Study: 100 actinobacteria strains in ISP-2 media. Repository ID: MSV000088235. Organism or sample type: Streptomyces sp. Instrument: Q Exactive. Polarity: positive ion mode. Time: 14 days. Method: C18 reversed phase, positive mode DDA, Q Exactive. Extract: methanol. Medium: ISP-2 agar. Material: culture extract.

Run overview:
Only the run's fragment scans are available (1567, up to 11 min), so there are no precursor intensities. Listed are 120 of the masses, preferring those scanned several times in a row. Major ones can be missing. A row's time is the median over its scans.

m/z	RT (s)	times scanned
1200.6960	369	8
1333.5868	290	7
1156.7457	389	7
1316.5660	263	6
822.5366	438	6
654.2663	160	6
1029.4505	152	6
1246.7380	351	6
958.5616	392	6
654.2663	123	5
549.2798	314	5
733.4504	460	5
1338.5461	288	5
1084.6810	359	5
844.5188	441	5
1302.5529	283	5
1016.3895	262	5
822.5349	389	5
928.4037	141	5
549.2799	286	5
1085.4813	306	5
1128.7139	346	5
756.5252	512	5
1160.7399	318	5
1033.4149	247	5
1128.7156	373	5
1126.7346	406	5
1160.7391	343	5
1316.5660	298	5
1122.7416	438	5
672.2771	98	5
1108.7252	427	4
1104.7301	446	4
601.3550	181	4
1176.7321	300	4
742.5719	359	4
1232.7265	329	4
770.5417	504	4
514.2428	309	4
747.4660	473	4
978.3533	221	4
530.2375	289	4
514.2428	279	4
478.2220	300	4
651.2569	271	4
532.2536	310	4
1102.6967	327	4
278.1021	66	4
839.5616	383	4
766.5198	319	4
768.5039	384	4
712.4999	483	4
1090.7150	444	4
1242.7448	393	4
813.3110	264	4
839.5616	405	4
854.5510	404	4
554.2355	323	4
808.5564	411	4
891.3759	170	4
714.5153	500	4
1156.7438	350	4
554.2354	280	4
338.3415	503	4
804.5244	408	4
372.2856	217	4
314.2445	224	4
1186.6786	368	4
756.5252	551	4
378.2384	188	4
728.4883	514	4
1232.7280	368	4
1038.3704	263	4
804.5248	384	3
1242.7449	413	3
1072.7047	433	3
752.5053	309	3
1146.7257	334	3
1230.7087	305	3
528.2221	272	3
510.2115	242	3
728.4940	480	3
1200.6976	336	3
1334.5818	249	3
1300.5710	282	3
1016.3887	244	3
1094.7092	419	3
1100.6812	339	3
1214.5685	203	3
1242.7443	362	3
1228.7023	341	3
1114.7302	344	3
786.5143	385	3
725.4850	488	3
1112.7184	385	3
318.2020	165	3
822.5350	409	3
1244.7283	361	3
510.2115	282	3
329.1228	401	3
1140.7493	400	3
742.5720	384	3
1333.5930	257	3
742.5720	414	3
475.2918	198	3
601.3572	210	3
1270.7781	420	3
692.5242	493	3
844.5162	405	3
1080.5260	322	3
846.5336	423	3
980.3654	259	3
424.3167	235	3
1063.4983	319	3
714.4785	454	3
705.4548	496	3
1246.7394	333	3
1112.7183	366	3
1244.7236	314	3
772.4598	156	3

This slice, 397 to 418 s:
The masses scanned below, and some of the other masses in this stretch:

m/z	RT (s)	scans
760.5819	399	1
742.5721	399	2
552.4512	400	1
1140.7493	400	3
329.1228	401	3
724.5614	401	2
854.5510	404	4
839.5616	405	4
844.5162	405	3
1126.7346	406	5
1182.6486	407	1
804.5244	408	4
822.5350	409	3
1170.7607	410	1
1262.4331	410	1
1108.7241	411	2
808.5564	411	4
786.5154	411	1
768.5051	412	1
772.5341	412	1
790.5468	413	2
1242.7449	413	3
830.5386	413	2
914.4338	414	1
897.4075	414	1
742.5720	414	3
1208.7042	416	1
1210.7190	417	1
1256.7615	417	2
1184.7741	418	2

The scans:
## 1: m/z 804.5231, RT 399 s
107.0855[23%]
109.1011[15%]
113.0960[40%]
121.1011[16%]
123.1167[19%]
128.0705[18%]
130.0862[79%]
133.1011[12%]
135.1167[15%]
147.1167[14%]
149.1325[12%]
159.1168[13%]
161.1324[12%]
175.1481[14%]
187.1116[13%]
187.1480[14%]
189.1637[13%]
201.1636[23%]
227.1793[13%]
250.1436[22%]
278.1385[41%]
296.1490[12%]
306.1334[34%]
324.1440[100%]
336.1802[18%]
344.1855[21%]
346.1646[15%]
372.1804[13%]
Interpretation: Ion formula probably C45H74NO11+.
Fragment ions: 107.0855 C8H11+; 109.1011 C8H13+; 113.0960 C7H13O+; 121.1011 C9H13+; 123.1167 C9H15+; 128.0705 C6H10NO2+; 130.0862 C6H12NO2+; 133.1011 C10H13+; 135.1167 C10H15+; 147.1167 C11H15+; 149.1325 C11H17+; 159.1168 C12H15+; 161.1324 C12H17+; 175.1481 C13H19+; 187.1116 C13H15O+; 187.1480 C14H19+; 189.1637 C14H21+; 201.1636 C15H21+; 227.1793 C17H23+; 250.1436 C14H20NO3+; 278.1385 C15H20NO4+; 296.1490 C15H22NO5+; 306.1334 C16H20NO5+; 324.1440 C16H22NO6+; 336.1802 C18H26NO5+; 344.1855 C20H26NO4+; 346.1646 C19H24NO5+; 372.1804 C21H26NO5+

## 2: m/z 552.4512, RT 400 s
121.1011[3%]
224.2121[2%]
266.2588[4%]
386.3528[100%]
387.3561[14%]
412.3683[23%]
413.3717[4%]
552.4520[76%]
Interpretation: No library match. Candidate ion formulas, none certain: C35H58N3O2+, score 0.13.

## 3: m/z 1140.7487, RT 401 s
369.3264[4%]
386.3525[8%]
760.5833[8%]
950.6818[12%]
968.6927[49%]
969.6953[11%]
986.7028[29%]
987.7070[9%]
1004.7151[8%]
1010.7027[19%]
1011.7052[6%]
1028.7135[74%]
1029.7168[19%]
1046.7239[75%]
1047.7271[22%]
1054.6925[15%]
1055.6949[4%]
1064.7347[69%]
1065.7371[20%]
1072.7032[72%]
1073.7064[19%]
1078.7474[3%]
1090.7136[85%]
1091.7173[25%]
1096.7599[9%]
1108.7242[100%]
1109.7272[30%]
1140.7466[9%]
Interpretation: Tentatively CN=C(N)NCCCC=CCCCC(C)CC(C)C1OC(=O)C(C)C(O)C=CC(C)C(O)CC(O)C(C)C(O)CCC(C)C(O)CC2(OC)CC(O)CC(CC(OC(=O)CC(=O)O)CC(O)CC(O)C(C)C(O)C=CC=CC1C)O2 or a related isomer (C60H105N3O17, [M+H]+).
Fragment ions: 386.3525 C25H44N3+; 760.5833 C44H78N3O7+; 986.7028 C56H96N3O11+; 1004.7151 C56H98N3O12+; 1010.7027 C58H96N3O11+; 1028.7135 C58H98N3O12+; 1046.7239 C58H100N3O13+; 1054.6925 C59H96N3O13+; 1064.7347 C58H102N3O14+; 1072.7032 C59H98N3O14+; 1090.7136 C59H100N3O15+; 1096.7599 C59H106N3O15+; 1108.7242 C59H102N3O16+; 1140.7466 C60H106N3O17+ (precursor)
Possible structures for C60H105N3O17 [M+H]+ (probability): CN=C(N)NCCCC=CCCCC(C)CC(C)C1OC(=O)C(C)C(O)C=CC(C)C(O)CC(O)C(C)C(O)CCC(C)C(O)CC2(OC)CC(O)CC(CC(OC(=O)CC(=O)O)CC(O)CC(O)C(C)C(O)C=CC=CC1C)O2: 10%; other: 90%

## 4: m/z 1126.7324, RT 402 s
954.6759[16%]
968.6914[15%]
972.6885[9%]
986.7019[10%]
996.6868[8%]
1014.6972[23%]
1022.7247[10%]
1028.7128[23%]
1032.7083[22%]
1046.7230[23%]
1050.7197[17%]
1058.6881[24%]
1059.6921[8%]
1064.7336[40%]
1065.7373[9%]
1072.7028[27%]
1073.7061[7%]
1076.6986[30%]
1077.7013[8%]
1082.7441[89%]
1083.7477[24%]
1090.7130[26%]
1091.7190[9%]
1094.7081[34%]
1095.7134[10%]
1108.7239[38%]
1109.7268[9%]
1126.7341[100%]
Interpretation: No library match. No confident formula. Losses from the precursor: H2O to 1108.7239, CH4O to 1094.7081, CO2 to 1082.7441, 3 H2O to 1072.7028.

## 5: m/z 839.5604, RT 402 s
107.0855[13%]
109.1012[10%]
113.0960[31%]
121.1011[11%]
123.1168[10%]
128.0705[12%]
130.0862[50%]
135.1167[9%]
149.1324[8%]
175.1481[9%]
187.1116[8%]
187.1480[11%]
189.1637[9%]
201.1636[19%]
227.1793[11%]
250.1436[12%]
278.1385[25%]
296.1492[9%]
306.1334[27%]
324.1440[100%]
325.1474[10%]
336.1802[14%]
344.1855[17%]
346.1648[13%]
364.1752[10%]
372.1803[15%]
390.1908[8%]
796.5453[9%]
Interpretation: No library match. No confident formula. Fragments with one fitting formula: 149.1324 C11H17+, 135.1167 C10H15+, 130.0862 C6H12NO2+, 128.0705 C6H10NO2+, 123.1168 C9H15+, 121.1011 C9H13+, 113.0960 C7H13O+, 109.1012 C8H13+, 107.0855 C8H11+.

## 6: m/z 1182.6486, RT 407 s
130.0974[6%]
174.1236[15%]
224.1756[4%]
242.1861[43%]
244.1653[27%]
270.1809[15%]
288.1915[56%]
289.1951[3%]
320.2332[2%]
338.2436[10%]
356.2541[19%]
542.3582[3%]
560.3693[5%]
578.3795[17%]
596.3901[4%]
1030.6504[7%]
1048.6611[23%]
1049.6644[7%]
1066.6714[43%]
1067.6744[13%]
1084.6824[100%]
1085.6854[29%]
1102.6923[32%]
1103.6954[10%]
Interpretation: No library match. No confident formula. Losses from the precursor: SO3 to 1102.6923. Fragments with one fitting formula: 174.1236 C7H16N3O2+, 130.0974 C5H12N3O+.

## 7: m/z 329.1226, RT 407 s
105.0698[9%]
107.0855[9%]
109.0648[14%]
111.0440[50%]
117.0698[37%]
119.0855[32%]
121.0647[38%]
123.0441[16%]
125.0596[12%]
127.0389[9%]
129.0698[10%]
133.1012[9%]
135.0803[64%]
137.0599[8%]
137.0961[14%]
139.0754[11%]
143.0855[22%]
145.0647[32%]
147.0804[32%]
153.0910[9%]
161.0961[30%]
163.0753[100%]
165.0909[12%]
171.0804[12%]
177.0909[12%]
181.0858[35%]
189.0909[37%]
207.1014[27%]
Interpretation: Likely formula C15H20O8 ([M+H]+, ion C15H21O8+).
Fragment ions: 105.0698 C8H9+; 107.0855 C8H11+; 109.0648 C7H9O+; 111.0440 C6H7O2+; 117.0698 C9H9+; 119.0855 C9H11+; 121.0647 C8H9O+; 123.0441 C7H7O2+; 125.0596 C7H9O2+; 127.0389 C6H7O3+; 129.0698 C10H9+; 133.1012 C10H13+; 135.0803 C9H11O+; 137.0599 C8H9O2+; 137.0961 C9H13O+; 139.0754 C8H11O2+; 143.0855 C11H11+; 145.0647 C10H9O+; 147.0804 C10H11O+; 153.0910 C9H13O2+; 161.0961 C11H13O+; 163.0753 C10H11O2+; 165.0909 C10H13O2+; 171.0804 C12H11O+; 177.0909 C11H13O2+; 181.0858 C10H13O3+; 189.0909 C12H13O2+; 207.1014 C12H15O3+

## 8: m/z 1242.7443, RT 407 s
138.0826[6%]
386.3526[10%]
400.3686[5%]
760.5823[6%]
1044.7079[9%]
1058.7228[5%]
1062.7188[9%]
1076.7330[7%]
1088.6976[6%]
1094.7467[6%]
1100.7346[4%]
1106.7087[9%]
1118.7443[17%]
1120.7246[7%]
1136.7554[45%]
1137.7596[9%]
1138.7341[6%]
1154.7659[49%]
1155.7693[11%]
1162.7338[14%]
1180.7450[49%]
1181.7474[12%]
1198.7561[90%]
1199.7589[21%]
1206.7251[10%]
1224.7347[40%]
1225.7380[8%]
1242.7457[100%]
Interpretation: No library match. No confident formula. Losses from the precursor: H2O to 1224.7347, 2 H2O to 1206.7251, CO2 to 1198.7561.

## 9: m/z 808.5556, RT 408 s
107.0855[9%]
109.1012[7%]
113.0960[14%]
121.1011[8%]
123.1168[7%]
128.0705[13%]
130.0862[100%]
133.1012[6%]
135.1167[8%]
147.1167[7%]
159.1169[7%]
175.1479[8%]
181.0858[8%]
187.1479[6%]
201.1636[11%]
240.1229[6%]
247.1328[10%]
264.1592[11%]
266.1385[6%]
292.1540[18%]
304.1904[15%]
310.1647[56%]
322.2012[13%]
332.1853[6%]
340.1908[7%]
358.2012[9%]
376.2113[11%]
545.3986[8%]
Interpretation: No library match. No confident formula. Fragments with one fitting formula: 159.1169 C12H15+, 147.1167 C11H15+, 135.1167 C10H15+, 133.1012 C10H13+, 130.0862 C6H12NO2+, 128.0705 C6H10NO2+, 123.1168 C9H15+, 121.1011 C9H13+, 113.0960 C7H13O+, 109.1012 C8H13+, 107.0855 C8H11+.

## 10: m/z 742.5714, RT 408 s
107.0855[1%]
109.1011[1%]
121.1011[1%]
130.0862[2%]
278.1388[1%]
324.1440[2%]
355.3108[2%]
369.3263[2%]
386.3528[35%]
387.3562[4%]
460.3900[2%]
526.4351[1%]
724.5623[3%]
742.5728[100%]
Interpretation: Level 4: C40H82NO7P | [M+Na]+.
Fragment ions: 130.0862 C6H12NO2+; 460.3900 C26H55NO3P+; 724.5623 C40H80NNaO6P+; 742.5728 C40H82NNaO7P+ (precursor)

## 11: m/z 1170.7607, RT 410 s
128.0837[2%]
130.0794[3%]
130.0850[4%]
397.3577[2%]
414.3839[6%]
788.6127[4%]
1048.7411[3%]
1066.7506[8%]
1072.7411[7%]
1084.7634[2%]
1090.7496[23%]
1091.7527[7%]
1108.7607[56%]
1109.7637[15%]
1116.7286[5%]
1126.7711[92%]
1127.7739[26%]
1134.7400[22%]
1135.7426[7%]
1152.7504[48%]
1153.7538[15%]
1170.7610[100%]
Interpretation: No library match. No confident formula. Losses from the precursor: H2O to 1152.7504, 2 H2O to 1134.7400, CO2 to 1126.7711.

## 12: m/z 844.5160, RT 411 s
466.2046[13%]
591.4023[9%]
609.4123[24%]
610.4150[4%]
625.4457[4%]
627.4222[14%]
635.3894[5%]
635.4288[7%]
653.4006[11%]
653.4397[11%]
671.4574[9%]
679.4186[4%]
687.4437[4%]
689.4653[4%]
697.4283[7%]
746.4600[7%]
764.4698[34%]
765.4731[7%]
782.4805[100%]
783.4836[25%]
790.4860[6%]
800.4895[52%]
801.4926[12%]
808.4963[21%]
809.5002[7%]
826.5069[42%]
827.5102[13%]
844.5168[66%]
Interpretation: Ion formula probably C45H75NNaO12+.
Fragment ions: 466.2046 C21H33NNaO9+; 591.4023 C36H56NaO5+; 609.4123 C36H58NaO6+; 627.4222 C36H60NaO7+; 635.3894 C37H56NaO7+; 635.4288 C38H60NaO6+; 653.4006 C37H58NaO8+; 679.4186 C39H60NaO8+; 687.4437 C38H64NaO9+; 697.4283 C39H62NaO9+; 782.4805 C43H69NNaO10+; 800.4895 C43H71NNaO11+; 826.5069 C45H73NNaO11+; 844.5168 C45H75NNaO12+ (precursor)

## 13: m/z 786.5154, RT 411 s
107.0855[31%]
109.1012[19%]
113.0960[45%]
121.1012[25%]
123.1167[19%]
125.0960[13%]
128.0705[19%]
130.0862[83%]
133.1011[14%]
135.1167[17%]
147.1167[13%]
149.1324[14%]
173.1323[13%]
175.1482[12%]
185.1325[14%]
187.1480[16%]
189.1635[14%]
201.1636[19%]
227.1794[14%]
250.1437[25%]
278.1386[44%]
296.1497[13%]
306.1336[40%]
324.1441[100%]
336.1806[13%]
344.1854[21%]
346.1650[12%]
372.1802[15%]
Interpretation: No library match. No confident formula. Fragments with one fitting formula: 173.1323 C13H17+, 149.1324 C11H17+, 147.1167 C11H15+, 135.1167 C10H15+, 133.1011 C10H13+, 130.0862 C6H12NO2+, 128.0705 C6H10NO2+, 125.0960 C8H13O+, 123.1167 C9H15+, 121.1012 C9H13+, 113.0960 C7H13O+, 109.1012 C8H13+, 107.0855 C8H11+.

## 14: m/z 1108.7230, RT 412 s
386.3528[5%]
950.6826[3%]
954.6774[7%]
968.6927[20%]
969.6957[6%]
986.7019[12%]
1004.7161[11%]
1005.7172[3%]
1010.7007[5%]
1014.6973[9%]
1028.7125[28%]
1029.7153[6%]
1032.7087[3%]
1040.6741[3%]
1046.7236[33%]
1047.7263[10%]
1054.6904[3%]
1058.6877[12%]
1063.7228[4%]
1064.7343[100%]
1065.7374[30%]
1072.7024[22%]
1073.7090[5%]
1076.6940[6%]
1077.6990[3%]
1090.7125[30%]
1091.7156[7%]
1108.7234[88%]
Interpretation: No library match. No confident formula. Losses from the precursor: H2O to 1090.7125, 2 H2O to 1072.7024, CO2 to 1064.7343.

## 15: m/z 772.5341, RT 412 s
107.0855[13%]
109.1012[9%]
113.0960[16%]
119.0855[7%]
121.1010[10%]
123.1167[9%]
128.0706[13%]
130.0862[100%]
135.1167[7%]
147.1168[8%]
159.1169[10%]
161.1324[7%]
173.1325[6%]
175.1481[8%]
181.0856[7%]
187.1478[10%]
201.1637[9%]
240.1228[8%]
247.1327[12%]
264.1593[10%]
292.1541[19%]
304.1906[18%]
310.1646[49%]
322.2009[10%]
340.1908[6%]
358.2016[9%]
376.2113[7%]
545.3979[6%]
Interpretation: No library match. No confident formula. Fragments with one fitting formula: 173.1325 C13H17+, 161.1324 C12H17+, 159.1169 C12H15+, 147.1168 C11H15+, 135.1167 C10H15+, 130.0862 C6H12NO2+, 128.0706 C6H10NO2+, 123.1167 C9H15+, 121.1010 C9H13+, 119.0855 C9H11+, 113.0960 C7H13O+, 109.1012 C8H13+, 107.0855 C8H11+.

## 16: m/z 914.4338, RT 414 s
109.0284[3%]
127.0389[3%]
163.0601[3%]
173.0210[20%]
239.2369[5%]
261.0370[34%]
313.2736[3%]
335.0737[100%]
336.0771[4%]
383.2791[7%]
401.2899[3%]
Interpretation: Ion formula probably C37H73NO22P+.
Fragment ions: 173.0210 C3H10O6P+; 239.2369 C16H31O+; 261.0370 C6H14O9P+; 335.0737 C9H20O11P+; 383.2791 C22H39O5+
Possible structures for C37H69O22P [M+NH4]+ (probability): LPIM2(16:0/0:0), CCCCCCCCCCCCCCCC(=O)OCC(O)COP(=O)(O)OC1C(OC2OC(CO)C(O)C(O)C2O)C(O)C(O)C(O)C1OC1OC(CO)C(O)C(O)C1O: 19%; other: 81%

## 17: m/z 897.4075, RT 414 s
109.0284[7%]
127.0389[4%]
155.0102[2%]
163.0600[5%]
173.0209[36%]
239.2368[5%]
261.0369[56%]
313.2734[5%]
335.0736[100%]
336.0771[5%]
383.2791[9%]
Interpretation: Ion formula probably C37H70O22P+.
Fragment ions: 109.0284 C6H5O2+; 127.0389 C6H7O3+; 163.0600 C6H11O5+; 173.0209 C3H10O6P+; 239.2368 C16H31O+; 261.0369 C6H14O9P+; 313.2734 C19H37O3+; 335.0736 C9H20O11P+; 383.2791 C22H39O5+
Possible structures for C37H69O22P [M+H]+ (probability): LPIM2(16:0/0:0), CCCCCCCCCCCCCCCC(=O)OCC(O)COP(=O)(O)OC1C(OC2OC(CO)C(O)C(O)C2O)C(O)C(O)C(O)C1OC1OC(CO)C(O)C(O)C1O: 37%; other: 63%

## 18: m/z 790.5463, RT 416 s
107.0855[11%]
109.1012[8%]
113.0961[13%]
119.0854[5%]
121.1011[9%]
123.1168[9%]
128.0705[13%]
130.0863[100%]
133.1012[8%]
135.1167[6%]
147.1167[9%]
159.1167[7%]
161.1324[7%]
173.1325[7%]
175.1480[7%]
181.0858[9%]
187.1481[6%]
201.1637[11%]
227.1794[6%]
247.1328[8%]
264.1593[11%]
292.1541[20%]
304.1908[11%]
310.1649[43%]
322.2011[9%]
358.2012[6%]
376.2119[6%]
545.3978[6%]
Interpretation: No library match. No confident formula. Fragments with one fitting formula: 173.1325 C13H17+, 161.1324 C12H17+, 159.1167 C12H15+, 147.1167 C11H15+, 135.1167 C10H15+, 133.1012 C10H13+, 130.0863 C6H12NO2+, 128.0705 C6H10NO2+, 123.1168 C9H15+, 121.1011 C9H13+, 119.0854 C9H11+, 113.0961 C7H13O+, 109.1012 C8H13+, 107.0855 C8H11+.

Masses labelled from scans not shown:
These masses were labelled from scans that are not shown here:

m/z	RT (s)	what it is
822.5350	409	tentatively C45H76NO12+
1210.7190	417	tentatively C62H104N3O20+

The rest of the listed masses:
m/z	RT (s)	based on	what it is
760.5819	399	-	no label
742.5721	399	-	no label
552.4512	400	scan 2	no label
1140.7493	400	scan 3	tentatively CN=C(N)NCCCC=CCCCC(C)CC(C)C1OC(=O)C(C)C(O)C=CC(C)C(O)CC(O)C(C)C(O)CCC(C)C(O)CC2(OC)CC(O)CC(CC(OC(=O)CC(=O)O)CC(O)CC(O)C(C)C(O)C=CC=CC1C)O2 or an isomer, C60H105N3O17 [M+H]+
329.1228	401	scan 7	probably C15H20O8 [M+H]+
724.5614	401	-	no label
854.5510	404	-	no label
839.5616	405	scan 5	no label
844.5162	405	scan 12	tentatively C45H75NNaO12+
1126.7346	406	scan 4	no label
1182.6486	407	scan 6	no label
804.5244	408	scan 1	tentatively C45H74NO11+
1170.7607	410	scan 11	no label
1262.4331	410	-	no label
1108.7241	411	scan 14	no label
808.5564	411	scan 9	no label
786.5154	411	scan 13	no label
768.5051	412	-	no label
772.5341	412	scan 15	no label
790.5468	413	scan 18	no label
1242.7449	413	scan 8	no label
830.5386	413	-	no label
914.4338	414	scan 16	tentatively C37H73NO22P+
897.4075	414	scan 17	tentatively C37H70O22P+
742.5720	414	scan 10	probably C40H82NO7P [M+Na]+
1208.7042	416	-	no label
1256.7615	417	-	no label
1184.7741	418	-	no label